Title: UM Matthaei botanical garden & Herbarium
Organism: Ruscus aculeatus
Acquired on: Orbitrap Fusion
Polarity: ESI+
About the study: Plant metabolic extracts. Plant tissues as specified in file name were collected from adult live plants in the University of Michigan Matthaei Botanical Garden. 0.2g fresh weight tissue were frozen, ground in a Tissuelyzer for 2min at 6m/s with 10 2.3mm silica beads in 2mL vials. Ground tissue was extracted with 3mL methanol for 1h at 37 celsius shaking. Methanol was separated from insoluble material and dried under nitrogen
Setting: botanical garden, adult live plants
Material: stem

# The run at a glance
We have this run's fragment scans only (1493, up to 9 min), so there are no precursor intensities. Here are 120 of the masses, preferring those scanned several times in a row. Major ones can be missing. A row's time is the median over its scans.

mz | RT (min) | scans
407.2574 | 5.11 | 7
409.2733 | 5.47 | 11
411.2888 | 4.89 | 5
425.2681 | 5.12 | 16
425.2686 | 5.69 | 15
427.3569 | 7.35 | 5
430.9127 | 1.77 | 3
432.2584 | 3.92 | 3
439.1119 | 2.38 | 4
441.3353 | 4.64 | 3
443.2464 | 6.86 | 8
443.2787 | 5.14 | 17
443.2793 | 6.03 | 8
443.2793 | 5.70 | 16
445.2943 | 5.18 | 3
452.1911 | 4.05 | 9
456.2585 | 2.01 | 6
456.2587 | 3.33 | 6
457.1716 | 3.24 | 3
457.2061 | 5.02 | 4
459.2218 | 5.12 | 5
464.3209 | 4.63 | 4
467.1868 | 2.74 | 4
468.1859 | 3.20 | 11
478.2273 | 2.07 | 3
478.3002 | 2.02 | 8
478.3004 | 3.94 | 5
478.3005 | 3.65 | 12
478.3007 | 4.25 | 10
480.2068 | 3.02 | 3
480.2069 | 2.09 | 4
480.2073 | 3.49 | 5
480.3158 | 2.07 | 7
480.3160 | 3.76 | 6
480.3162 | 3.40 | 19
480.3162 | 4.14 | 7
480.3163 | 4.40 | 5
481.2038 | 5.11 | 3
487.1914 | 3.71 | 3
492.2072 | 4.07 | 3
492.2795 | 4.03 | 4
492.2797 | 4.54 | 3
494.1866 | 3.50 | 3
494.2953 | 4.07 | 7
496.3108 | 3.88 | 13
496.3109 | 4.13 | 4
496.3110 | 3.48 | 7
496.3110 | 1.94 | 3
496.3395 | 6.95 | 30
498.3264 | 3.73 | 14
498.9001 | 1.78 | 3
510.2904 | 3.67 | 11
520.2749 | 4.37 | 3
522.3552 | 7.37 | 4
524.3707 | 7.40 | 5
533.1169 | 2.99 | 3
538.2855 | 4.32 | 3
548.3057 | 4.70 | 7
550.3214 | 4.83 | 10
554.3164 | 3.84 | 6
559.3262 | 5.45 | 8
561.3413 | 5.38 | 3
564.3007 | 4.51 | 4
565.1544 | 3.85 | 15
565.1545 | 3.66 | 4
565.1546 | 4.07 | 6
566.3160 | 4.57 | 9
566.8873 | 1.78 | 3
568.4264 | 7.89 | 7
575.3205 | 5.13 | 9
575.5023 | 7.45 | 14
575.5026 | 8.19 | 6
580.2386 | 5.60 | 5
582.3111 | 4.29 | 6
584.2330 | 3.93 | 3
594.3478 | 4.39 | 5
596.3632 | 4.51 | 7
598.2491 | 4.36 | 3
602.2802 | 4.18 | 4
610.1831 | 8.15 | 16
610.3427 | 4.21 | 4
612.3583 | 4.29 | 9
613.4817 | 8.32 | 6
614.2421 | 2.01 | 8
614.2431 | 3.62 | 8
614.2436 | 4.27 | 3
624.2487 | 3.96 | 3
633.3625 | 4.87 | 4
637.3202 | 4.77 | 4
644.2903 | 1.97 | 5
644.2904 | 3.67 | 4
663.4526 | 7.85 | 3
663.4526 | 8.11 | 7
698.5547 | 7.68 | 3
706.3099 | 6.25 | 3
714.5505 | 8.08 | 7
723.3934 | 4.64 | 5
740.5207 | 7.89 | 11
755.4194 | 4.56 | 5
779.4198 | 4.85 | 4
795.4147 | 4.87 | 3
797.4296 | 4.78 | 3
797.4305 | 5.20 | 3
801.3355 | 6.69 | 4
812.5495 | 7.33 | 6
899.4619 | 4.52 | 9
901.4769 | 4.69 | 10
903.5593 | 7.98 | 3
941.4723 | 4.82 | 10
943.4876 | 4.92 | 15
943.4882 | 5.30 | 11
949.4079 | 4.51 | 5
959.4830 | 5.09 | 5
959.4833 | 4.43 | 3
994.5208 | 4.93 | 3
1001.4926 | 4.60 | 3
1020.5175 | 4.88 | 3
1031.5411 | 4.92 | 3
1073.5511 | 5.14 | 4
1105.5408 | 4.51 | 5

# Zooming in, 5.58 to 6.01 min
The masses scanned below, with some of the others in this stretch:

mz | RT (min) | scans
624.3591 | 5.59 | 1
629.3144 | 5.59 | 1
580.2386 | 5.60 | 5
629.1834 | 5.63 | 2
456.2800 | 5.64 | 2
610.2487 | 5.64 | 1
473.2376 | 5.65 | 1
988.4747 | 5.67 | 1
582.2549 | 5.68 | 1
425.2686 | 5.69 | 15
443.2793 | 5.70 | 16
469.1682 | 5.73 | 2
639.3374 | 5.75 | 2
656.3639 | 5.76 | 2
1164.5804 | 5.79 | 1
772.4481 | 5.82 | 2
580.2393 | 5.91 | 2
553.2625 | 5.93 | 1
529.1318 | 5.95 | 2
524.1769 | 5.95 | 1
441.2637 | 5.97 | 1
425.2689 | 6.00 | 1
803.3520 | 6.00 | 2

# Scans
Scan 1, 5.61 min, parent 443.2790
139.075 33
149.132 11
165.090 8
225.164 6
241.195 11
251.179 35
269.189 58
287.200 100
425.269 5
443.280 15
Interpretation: Ion formula C27H39O5+; adduct and structure open.

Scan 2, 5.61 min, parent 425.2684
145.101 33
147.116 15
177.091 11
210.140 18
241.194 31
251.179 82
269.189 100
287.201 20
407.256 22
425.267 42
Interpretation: Ion formula C27H37O4+; adduct and structure open.

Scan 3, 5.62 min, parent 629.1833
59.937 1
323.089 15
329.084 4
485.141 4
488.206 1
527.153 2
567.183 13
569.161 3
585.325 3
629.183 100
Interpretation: Ion C29H34NaO14+, likely [M+Na]+ of C29H34O14; structure open.
Structure candidates for C29H34O14 [M+Na]+, most likely first:
- Cc1c(O)c2c(c(C)c1OC1OC(COC(=O)CC(C)(O)CC(=O)O)C(O)C(O)C1O)OC(c1ccc(O)cc1)CC2=O (in silico) 0.12
- something else 0.88

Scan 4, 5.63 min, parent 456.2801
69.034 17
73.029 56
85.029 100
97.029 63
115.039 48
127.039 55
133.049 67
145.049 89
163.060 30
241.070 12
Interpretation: Tentatively CCCCCCCCOC1OC(COC2OC(C)C(O)C(O)C2O)C(O)C(O)C1O or a related isomer (C20H38O10, [M+NH4]+). Likely class: Fatty Acyls.

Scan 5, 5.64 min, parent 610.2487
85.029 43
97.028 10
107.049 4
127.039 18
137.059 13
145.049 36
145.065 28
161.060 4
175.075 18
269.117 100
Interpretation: Ion C29H40NO13+, likely [M+NH4]+ of C29H36O13; structure open.

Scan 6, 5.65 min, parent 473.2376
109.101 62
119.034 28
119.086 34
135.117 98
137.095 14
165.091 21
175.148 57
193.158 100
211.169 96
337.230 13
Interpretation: Ion formula C23H37O10+; adduct and structure open. Likely class: Fatty Acyls.

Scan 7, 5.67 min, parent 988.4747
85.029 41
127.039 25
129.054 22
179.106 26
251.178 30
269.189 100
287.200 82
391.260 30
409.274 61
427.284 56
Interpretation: Ion C47H74NO21+, likely [M+NH4]+ of C47H70O21; structure open.

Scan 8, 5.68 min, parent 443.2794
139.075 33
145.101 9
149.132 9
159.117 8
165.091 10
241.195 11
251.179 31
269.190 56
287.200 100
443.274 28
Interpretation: Ion formula C27H39O5+; adduct and structure open.

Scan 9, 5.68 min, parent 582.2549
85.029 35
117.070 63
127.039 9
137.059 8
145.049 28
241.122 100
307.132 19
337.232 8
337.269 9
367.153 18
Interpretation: Fragments with one fitting formula: 145.049 C6H9O4+, 117.070 C9H9+, 85.029 C4H5O2+. Formula: undetermined. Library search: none.

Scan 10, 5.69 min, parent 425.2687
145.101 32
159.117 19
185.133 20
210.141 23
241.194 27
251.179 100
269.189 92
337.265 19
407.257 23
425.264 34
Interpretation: Ion formula C27H37O4+; adduct and structure open.

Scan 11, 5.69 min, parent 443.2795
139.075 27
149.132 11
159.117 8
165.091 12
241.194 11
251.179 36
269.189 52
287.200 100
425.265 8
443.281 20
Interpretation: Ion formula C27H39O5+; adduct and structure open.

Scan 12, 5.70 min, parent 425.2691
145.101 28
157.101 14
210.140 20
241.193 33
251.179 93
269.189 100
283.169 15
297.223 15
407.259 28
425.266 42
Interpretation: Ion formula C27H37O4+; adduct and structure open.

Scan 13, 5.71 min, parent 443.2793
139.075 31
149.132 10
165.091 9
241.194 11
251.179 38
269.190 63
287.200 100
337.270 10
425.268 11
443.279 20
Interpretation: Ion formula C27H39O5+; adduct and structure open.

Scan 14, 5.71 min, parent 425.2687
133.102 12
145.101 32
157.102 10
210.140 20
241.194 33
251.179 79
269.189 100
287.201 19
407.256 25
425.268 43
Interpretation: Ion formula C27H37O4+; adduct and structure open.

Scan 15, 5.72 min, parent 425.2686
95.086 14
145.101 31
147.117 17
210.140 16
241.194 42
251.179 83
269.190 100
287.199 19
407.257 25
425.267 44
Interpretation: Ion formula C27H37O4+; adduct and structure open.

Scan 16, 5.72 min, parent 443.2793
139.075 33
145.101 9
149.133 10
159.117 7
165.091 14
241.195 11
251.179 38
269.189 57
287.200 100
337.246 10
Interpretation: Ion formula C27H39O5+; adduct and structure open.

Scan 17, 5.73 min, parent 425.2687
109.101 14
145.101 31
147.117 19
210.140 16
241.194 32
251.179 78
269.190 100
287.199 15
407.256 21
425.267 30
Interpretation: Ion formula C27H37O4+; adduct and structure open.

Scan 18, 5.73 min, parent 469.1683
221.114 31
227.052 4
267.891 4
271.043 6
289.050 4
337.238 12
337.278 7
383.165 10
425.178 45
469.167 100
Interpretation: Mass differences fit CO2 to 425.178. Ranked ion formulas (unconfirmed): C21H26N4NaO7+, score 0.10. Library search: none.

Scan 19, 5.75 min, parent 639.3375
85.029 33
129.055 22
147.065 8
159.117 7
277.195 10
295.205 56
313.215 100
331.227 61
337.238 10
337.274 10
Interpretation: Ion C33H51O12+, likely [M+H]+ of C33H50O12; structure open.

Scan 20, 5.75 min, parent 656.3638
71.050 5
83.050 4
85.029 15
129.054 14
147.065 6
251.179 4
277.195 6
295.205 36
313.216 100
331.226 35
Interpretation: Elutes with scan 19, and the two masses fit one molecule, C33H50O12, as [M+H]+ there and [M+NH4]+ here. So this ion is probably C33H54NO12+.

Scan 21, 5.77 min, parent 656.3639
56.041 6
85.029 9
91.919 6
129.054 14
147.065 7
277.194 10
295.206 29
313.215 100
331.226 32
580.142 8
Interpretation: Comes out with scan 19, and together they fit one molecule, C33H50O12, as [M+H]+ there and [M+NH4]+ here. That would make the ion C33H54NO12+.

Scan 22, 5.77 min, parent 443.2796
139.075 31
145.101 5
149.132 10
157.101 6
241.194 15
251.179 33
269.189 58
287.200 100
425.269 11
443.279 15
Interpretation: Ion formula C27H39O5+; adduct and structure open.

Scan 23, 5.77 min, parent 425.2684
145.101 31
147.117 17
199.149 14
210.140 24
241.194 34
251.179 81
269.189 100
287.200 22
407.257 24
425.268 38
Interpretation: Ion formula C27H37O4+; adduct and structure open.

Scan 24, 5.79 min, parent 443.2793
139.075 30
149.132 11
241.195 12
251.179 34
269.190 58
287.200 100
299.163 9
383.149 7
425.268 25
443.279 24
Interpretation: Ion formula C27H39O5+; adduct and structure open.

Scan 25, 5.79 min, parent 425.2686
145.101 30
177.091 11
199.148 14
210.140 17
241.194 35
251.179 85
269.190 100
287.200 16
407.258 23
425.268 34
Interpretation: Ion formula C27H37O4+; adduct and structure open.

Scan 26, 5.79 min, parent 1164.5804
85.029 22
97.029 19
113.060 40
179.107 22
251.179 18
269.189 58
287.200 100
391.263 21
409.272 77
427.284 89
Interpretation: Ion formula probably C55H90NO25+.
Structure candidates for C55H86O25 [M+NH4]+, most likely first:
- Camellioside B, CC(=O)OC1C(CO)OC(OC2C(OC3CCC4(C)C(CCC5(C)C4CC=C4C6CC(C)(C)CCC6(O)C(=O)CC45C)C3(C)C)OC(C(=O)O)C(O)C2OC2OC(CO)C(O)C(O)C2OC2OC(CO)C(O)C(O)C2O)C(O)C1O 0.08
- Camellidin I, CC(=O)OC12CC(C)(C)CCC1C(=O)CC1(C)C2=CCC2C3(C)CCC(OC4OC(C(=O)O)C(OC5OC(CO)C(O)C(O)C5OC5OC(CO)C(O)C(O)C5O)C(O)C4OC4OC(CO)C(O)C(O)C4O)C(C)(C)C3CCC21C 0.04
- something else 0.88

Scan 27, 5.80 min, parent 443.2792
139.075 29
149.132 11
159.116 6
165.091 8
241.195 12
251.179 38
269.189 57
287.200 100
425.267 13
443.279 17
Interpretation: Ion formula C27H39O5+; adduct and structure open.

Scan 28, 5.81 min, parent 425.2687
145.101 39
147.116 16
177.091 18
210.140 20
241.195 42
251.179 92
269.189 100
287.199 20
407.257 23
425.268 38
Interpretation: Ion formula C27H37O4+; adduct and structure open.

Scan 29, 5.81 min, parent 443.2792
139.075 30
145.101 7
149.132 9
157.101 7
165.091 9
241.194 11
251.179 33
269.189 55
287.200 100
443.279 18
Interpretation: Ion formula C27H39O5+; adduct and structure open.

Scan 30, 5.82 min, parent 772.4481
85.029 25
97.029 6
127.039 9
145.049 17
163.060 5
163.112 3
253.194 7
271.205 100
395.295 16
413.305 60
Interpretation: Ion C39H66NO14+, likely [M+NH4]+ of C39H62O14; structure open.
Structure candidates for C39H62O14 [M+NH4]+, most likely first:
- C=C1CCC2(OC1)OC1CC3C4CCC5CC(OC6OC(CO)C(O)C(O)C6OC6OC(CO)C(O)C(O)C6O)CCC5(C)C4CC(O)C3(C)C1C2C 0.10
- something else 0.90

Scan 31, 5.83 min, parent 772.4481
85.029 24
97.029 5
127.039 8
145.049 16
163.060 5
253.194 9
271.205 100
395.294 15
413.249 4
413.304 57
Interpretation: Ion C39H66NO14+, likely [M+NH4]+ of C39H62O14; structure open. Likely class: Steroids and steroid derivatives.
Structure candidates for C39H62O14 [M+NH4]+, most likely first:
- C=C1CCC2(OC1)OC1CC3C4CCC5CC(OC6OC(CO)C(O)C(O)C6OC6OC(CO)C(O)C(O)C6O)CCC5(C)C4CC(O)C3(C)C1C2C 0.10
- something else 0.90

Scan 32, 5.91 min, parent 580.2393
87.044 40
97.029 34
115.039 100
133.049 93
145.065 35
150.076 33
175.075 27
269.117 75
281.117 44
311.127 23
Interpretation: Ion formula C28H38NO12+; adduct and structure open.

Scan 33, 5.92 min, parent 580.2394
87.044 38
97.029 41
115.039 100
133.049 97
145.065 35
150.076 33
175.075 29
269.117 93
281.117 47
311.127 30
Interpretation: Ion formula C28H38NO12+; adduct and structure open.

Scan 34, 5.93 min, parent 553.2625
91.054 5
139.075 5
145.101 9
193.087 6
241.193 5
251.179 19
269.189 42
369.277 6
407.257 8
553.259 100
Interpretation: Fragments with one fitting formula: 145.101 C11H13+, 91.054 C7H7+. Formula: undetermined. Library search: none.

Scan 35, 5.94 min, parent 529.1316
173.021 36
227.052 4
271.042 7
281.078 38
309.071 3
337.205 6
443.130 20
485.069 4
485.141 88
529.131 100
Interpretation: Ion C24H26NaO12+, likely [M+Na]+ of C24H26O12; structure open.

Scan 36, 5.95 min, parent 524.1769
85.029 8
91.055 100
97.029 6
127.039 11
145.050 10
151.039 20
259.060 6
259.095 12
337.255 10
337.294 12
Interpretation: Appears at about the same time as scan 35, and together they fit one molecule, C24H26O12, as [M+Na]+ there and [M+NH4]+ here. The ion is then C24H30NO12+.

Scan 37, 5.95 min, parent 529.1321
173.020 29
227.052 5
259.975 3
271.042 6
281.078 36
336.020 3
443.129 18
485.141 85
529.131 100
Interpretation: Ion C24H26NaO12+, likely [M+Na]+ of C24H26O12; structure open.

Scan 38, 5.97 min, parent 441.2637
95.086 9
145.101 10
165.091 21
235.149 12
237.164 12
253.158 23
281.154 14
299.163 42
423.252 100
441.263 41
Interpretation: Ion formula C27H37O5+; adduct and structure open.

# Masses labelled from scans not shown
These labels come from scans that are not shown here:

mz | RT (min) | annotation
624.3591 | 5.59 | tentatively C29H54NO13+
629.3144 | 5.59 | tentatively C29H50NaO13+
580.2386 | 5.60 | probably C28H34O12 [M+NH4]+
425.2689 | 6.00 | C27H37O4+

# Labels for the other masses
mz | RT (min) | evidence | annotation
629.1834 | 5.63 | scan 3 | probably C29H34O14 [M+Na]+
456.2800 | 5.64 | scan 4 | tentatively CCCCCCCCOC1OC(COC2OC(C)C(O)C(O)C2O)C(O)C(O)C1O or an isomer, C20H38O10 [M+NH4]+
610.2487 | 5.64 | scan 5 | probably C29H36O13 [M+NH4]+
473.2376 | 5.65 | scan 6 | C23H37O10+
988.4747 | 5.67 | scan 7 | probably C47H70O21 [M+NH4]+
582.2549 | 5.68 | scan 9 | unlabelled
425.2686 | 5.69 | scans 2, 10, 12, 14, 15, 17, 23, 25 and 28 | C27H37O4+
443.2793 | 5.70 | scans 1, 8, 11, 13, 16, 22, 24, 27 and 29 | C27H39O5+
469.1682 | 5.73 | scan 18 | unlabelled
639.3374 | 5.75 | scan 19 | probably C33H50O12 [M+H]+
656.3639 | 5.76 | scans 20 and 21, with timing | probably [M+NH4]+ of the molecule that gives 639.3374 (C33H50O12)
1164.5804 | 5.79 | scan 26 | tentatively C55H90NO25+
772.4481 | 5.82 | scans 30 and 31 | probably C39H62O14 [M+NH4]+
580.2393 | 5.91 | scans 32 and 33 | C28H38NO12+
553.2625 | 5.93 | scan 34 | unlabelled
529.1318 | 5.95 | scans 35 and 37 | probably C24H26O12 [M+Na]+
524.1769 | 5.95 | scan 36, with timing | probably [M+NH4]+ of the molecule that gives 529.1318 (C24H26O12)
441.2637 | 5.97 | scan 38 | C27H37O5+
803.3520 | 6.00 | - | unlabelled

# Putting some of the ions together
- At 5.75 min, 2 masses probably come from one molecule, C33H50O12: 639.3374 [M+H]+ and 656.3639 [M+NH4]+.
- At 5.95 min, 2 masses probably come from one molecule, C24H26O12: 529.1318 [M+Na]+ and 524.1769 [M+NH4]+.